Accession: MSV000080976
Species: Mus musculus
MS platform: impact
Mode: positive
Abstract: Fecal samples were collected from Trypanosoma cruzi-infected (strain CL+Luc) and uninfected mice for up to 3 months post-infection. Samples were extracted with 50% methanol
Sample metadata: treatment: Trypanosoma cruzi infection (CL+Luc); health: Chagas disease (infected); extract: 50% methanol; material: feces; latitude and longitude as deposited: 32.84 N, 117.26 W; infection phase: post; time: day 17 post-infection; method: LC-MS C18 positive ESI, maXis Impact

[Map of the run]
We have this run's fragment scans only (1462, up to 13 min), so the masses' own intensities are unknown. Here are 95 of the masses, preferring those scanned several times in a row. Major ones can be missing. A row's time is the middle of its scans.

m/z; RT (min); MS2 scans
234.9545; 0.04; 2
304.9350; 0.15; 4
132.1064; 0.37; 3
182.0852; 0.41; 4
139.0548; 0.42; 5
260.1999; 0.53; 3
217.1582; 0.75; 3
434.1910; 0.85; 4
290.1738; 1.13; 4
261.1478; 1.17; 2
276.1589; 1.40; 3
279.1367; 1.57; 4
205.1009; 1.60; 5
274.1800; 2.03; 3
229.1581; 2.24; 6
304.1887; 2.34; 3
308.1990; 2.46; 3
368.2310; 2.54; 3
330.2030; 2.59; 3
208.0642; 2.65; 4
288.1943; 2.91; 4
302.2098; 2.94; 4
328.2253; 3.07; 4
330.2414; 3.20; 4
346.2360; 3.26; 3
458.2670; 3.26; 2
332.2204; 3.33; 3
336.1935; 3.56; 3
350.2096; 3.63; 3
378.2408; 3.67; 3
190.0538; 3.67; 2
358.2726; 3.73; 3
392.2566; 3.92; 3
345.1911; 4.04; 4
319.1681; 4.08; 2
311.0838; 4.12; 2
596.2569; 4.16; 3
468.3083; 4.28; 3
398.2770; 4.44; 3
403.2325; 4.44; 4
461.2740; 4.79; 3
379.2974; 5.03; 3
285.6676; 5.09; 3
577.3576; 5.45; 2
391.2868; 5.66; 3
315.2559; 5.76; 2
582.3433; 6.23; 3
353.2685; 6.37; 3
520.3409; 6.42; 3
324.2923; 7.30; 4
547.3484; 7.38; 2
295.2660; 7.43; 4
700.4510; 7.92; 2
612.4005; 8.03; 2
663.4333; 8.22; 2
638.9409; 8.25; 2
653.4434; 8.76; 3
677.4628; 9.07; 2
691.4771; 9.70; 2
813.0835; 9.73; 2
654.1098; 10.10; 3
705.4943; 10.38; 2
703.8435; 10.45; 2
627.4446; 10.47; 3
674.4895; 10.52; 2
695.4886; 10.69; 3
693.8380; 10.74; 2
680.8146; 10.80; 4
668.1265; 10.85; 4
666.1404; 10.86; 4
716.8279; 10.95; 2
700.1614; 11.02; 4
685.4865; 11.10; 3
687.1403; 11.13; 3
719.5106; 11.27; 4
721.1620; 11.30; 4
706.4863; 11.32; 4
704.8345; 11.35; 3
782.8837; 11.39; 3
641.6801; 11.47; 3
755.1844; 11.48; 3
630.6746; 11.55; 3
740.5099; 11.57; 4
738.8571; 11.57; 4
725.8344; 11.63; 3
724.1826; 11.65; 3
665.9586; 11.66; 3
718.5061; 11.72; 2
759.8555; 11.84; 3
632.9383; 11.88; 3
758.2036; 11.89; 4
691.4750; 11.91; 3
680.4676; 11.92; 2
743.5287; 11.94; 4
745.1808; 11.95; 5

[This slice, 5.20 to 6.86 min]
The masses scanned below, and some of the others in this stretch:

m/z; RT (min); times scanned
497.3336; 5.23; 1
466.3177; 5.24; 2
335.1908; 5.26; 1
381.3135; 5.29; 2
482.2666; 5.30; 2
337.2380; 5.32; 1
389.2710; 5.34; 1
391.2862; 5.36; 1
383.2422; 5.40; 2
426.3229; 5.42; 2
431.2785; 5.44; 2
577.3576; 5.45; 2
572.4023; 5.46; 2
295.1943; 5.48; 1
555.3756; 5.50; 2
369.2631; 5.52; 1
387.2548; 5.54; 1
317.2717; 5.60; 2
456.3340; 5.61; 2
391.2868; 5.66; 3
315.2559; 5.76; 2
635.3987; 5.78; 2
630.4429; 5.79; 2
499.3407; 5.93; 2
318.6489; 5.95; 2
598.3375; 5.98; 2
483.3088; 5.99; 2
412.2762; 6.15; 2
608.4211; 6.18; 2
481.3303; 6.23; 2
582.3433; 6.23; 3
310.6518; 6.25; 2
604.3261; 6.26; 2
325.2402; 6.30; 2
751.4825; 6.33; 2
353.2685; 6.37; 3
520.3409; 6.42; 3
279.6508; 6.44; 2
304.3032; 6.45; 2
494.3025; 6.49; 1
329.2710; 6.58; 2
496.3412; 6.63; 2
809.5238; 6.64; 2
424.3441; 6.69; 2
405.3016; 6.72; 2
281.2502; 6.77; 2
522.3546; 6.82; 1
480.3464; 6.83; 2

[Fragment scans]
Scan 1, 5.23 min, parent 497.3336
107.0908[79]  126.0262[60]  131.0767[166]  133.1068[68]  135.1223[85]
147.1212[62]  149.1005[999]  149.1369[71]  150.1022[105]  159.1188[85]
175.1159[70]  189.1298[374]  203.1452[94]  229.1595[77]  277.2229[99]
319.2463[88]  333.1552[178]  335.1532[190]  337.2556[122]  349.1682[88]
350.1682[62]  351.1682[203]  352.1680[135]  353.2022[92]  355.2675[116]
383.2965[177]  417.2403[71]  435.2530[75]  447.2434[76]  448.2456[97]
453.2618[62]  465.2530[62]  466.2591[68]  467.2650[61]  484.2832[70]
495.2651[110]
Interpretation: Tentative composition C24H49O10+. This ion alone may not settle the call. Much of the strong signal is not assigned to this ion.

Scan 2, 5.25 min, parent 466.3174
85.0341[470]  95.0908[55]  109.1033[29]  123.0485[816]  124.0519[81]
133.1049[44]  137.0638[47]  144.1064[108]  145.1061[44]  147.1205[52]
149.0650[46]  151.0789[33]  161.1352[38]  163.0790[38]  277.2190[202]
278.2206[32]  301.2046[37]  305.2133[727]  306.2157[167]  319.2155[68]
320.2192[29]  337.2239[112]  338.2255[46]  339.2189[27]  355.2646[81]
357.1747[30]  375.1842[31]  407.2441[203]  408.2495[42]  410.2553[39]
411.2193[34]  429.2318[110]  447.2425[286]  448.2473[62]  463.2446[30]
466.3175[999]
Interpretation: C26H44NO6+; most likely C26H43NO6 as [M+H]+. No structure assigned.

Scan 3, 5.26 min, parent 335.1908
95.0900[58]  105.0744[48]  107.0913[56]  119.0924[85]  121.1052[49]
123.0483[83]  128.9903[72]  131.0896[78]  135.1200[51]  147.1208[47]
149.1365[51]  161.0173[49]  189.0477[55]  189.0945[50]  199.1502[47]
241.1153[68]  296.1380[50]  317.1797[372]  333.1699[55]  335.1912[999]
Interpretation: Losses from the precursor: H2O to 317.1797. Candidate ion formulas, none certain: C17H27N4OS+ 0.08. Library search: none.

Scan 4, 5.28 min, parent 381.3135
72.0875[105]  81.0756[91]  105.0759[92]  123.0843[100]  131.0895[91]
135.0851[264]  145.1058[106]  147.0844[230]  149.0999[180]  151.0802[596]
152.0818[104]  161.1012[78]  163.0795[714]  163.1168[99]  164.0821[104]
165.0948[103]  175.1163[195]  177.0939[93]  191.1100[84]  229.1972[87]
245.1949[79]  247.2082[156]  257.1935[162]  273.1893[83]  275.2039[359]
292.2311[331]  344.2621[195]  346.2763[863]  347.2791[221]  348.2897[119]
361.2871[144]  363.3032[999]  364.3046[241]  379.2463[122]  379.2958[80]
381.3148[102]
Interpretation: Tentative composition C22H41N2O3+. A better scan would help confirm this. Much of the strong signal is not assigned to this ion.

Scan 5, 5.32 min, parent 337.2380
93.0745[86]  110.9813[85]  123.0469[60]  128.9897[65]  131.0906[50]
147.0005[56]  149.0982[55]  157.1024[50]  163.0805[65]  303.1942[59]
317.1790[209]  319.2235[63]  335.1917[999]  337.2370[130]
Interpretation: No formula scored well. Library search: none.

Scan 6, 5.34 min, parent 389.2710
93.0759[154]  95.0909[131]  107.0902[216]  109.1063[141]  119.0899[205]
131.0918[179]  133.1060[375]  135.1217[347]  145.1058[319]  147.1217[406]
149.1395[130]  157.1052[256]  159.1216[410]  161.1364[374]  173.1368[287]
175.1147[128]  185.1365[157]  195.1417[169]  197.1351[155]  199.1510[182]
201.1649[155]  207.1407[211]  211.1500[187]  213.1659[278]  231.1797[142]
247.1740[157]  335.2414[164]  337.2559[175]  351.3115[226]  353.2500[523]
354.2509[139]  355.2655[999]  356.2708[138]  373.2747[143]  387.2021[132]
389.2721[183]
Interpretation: Composition C24H37O4+; not identified further. A better scan would help confirm this. Much of the strong signal is not assigned to this ion.

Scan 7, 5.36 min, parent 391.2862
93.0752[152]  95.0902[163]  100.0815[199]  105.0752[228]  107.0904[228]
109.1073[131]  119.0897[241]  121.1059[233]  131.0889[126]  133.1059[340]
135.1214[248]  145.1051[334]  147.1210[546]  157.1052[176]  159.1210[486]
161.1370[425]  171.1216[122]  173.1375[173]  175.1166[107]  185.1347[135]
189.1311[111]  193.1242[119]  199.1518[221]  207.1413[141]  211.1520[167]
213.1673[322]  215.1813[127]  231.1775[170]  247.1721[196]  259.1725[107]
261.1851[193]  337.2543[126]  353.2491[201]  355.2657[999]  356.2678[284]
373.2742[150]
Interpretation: Composition C24H39O4+; not identified further. A better scan would help confirm this. Much of the strong signal is not assigned to this ion.

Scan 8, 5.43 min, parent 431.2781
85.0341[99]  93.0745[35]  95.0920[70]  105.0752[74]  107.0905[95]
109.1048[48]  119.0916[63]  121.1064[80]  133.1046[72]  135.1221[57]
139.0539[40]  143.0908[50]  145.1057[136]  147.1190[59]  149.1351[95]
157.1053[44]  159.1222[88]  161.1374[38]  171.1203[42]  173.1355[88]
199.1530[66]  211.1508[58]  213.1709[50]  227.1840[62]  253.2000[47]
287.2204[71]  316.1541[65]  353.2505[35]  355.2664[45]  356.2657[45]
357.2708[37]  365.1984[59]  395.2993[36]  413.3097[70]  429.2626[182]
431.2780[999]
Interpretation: Tentative composition C24H40NaO5+.

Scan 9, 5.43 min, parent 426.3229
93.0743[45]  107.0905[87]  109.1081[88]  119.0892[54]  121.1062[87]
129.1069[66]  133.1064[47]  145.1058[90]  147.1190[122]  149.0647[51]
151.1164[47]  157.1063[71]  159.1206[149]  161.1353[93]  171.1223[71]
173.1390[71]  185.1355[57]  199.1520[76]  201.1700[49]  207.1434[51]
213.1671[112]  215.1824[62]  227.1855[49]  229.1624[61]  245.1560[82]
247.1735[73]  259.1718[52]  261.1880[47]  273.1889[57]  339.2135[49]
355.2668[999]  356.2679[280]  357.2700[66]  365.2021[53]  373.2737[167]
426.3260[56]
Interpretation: C24H44NO5+; most likely C24H40O5 as [M+NH4]+. No structure assigned. Likely class: Steroids and steroid derivatives.
Ranked candidates for C24H40O5 [M+NH4]+:
- Muricholic acid, CC(CCC(=O)O)C1CCC2C3C(O)C(O)C4CC(O)CCC4(C)C3CCC12C 26%
- cholic acid, CC(CCC(=O)O)C1CCC2C3C(O)CC4CC(O)CCC4(C)C3CC(O)C12C 13%
- CC(CCC(=O)O)C1CC(O)C2C3CCC4CC(O)CCC4(C)C3C(O)CC12C 6%
- other 55%
Peak formulas, by exact mass:
- 147.1190: C11H15+
- 215.1824: C16H23+
- 355.2668: C24H35O2+
- 373.2737: C24H37O3+
- 426.3260: C24H44NO5+ (precursor)

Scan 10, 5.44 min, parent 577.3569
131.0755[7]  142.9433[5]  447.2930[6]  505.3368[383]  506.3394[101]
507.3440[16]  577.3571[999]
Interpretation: C27H54NaO11+; most likely C27H54O11 as [M+Na]+. No structure assigned. Likely class: Organooxygen compounds. This ion alone may not settle the call.

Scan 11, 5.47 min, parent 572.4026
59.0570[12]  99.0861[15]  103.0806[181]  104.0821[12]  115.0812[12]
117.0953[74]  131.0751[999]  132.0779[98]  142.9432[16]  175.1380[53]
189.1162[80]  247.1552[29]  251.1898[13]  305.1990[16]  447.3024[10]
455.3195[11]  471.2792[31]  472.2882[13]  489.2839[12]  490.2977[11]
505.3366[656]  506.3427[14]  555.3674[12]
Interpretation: Appears at about the same time as scan 10, and the two masses fit one molecule, C27H54O11, as [M+Na]+ there and [M+NH4]+ here. The ion is then C27H58NO11+.
Peak formulas, by exact mass:
- 505.3366: C26H49O9+

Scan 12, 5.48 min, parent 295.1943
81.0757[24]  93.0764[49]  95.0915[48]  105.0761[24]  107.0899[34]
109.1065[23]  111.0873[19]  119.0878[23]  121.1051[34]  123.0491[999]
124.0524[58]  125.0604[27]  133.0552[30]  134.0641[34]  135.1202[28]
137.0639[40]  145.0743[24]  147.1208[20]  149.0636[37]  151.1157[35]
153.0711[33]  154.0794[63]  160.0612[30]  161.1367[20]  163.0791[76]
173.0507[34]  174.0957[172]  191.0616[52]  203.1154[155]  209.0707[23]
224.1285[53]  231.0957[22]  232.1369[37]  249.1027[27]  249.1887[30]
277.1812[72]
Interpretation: Candidate ion formulas, none certain: C14H31O4S+ 0.14. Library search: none.

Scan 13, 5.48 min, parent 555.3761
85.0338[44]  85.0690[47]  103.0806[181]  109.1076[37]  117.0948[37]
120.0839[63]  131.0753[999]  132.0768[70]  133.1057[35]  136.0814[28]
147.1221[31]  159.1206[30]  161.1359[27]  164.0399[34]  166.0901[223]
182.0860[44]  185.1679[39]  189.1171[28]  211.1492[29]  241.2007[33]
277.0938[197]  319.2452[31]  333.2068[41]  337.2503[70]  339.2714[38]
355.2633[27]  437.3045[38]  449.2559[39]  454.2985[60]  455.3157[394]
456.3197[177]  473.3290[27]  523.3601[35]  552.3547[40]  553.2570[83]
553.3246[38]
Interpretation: Comes out with scan 10, and the two masses fit one molecule, C27H54O11, as [M+Na]+ there and [M+H]+ here. The ion is then C27H55O11+.

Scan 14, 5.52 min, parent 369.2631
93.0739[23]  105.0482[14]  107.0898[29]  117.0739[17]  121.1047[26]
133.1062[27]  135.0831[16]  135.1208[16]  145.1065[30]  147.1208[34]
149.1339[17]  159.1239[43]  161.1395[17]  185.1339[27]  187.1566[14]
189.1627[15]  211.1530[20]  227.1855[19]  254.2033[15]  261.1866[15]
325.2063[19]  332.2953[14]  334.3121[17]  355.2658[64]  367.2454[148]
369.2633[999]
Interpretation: Tentative composition C21H37O5+. A better scan would help confirm this.

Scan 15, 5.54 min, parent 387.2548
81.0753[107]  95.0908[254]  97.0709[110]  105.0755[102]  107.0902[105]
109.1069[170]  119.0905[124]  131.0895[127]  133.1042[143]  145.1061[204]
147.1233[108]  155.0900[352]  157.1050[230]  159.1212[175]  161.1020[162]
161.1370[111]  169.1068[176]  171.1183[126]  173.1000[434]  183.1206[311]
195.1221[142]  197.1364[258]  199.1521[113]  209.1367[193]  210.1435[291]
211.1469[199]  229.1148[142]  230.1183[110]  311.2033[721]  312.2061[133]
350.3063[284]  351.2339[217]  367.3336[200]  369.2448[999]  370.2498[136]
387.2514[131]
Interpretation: Tentative composition C24H35O4+. A better scan would help confirm this. Much of the strong signal is not assigned to this ion.

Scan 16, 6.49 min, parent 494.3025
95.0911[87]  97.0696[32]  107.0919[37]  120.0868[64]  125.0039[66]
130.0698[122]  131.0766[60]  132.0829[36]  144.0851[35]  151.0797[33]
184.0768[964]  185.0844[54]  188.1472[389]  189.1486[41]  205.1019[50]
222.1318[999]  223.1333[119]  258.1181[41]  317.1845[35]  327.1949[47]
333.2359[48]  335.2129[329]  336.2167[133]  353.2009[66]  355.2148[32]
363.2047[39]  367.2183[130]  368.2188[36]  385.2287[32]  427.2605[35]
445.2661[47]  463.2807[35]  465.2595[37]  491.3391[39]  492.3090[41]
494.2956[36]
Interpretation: Formula only (level 4): C27H41F2N3OS, [M+H]+.
Peak formulas, by exact mass:
- 130.0698: C6H12NS+
- 184.0768: C12H10NO+

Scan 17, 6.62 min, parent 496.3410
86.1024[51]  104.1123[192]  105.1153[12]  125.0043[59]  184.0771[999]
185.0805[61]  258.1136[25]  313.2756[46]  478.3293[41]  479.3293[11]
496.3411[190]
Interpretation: Composition C24H51NO7P+; not identified further.
Peak formulas, by exact mass:
- 184.0771: C12H10NO+
- 313.2756: C19H37O3+
- 478.3293: C24H49NO6P+
- 496.3411: C24H51NO7P+ (precursor)

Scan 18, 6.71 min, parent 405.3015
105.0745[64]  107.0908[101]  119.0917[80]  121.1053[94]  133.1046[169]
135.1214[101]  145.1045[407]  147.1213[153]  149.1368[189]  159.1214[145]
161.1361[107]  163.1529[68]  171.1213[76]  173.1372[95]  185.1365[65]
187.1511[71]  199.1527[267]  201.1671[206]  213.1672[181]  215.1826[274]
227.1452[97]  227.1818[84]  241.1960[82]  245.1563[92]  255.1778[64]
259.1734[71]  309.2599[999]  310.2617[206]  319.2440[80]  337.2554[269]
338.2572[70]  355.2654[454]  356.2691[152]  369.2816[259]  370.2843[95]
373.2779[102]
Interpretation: Putatively methyl (3alpha)-3-hydroxy-12-oxocholan-24-oate (C25H40O4, [M+H]+): COC(=O)CCC(C)C1CCC2C3CCC4CC(O)CCC4(C)C3CC(=O)C12C.
Peak formulas, by exact mass:
- 215.1826: C16H23+
- 227.1818: C17H23+
- 241.1960: C18H25+
- 245.1563: C16H21O2+
- 309.2599: C23H33+
- 319.2440: C24H31+
- 337.2554: C24H33O+
- 355.2654: C24H35O2+
- 369.2816: C25H37O2+
- 373.2779: C24H37O3+

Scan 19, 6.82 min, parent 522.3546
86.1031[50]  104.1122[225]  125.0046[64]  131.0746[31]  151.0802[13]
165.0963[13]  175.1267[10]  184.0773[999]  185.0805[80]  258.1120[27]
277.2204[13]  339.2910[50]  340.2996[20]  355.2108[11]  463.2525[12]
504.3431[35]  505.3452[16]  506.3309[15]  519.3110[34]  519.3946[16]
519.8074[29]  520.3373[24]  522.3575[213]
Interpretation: Composition C26H53NO7P+; not identified further. Likely class: Glycerophospholipids.
Peak formulas, by exact mass:
- 184.0773: C12H10NO+
- 339.2910: C21H39O3+
- 522.3575: C26H53NO7P+ (precursor)

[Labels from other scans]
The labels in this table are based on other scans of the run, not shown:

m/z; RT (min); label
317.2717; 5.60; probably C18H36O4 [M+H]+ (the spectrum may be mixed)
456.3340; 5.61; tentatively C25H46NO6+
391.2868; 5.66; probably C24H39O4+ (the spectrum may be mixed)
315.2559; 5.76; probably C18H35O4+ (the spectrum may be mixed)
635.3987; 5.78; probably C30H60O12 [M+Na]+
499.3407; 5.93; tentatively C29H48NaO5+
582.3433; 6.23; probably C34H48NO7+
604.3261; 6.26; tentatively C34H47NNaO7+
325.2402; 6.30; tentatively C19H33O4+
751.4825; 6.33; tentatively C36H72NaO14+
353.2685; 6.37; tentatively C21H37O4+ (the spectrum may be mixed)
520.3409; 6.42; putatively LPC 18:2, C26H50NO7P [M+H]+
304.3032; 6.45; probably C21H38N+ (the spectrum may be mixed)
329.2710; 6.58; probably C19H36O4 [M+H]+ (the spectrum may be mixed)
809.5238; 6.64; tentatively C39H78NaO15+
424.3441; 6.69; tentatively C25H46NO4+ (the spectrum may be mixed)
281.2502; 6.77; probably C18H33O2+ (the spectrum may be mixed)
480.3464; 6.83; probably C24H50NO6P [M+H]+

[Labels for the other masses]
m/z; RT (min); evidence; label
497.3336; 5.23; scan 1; tentatively C24H49O10+ (the spectrum may be mixed)
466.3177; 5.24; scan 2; probably C26H43NO6 [M+H]+
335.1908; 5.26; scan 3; unknown
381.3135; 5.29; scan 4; tentatively C22H41N2O3+ (the spectrum may be mixed)
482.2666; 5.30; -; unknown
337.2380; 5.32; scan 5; unknown
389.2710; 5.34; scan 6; probably C24H37O4+ (the spectrum may be mixed)
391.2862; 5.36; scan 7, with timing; probably [M+H-H2O]+ of the molecule that gives 426.3229 (C24H40O5)
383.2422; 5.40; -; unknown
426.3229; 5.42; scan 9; probably C24H40O5 [M+NH4]+
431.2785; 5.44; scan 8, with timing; probably [M+Na]+ of the molecule that gives 426.3229 (C24H40O5)
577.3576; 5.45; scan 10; probably C27H54O11 [M+Na]+
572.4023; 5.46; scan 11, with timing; probably [M+NH4]+ of the molecule that gives 577.3576 (C27H54O11)
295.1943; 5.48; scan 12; unknown
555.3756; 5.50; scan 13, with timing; probably [M+H]+ of the molecule that gives 577.3576 (C27H54O11)
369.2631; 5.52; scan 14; tentatively C21H37O5+
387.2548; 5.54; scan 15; tentatively C24H35O4+ (the spectrum may be mixed)
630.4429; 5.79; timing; probably [M+NH4]+ of the molecule that gives 635.3987 (C30H60O12)
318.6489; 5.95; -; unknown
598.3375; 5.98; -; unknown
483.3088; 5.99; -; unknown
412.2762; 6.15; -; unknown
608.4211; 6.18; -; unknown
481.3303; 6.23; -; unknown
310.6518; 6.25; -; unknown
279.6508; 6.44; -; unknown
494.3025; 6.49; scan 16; probably C27H41F2N3OS [M+H]+
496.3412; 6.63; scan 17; C24H51NO7P+
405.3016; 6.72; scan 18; putatively methyl (3alpha)-3-hydroxy-12-oxocholan-24-oate, C25H40O4 [M+H]+
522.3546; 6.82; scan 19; C26H53NO7P+

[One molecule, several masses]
- At 5.42 min, 3 masses probably come from one molecule, C24H40O5: 426.3229 [M+NH4]+, 431.2785 [M+Na]+ and 391.2862 [M+H-H2O]+.
- At 5.45 min, 3 masses probably come from one molecule, C27H54O11: 577.3576 [M+Na]+, 555.3756 [M+H]+ and 572.4023 [M+NH4]+.
- At 5.78 min, 2 masses probably come from one molecule, C30H60O12: 635.3987 [M+Na]+ and 630.4429 [M+NH4]+.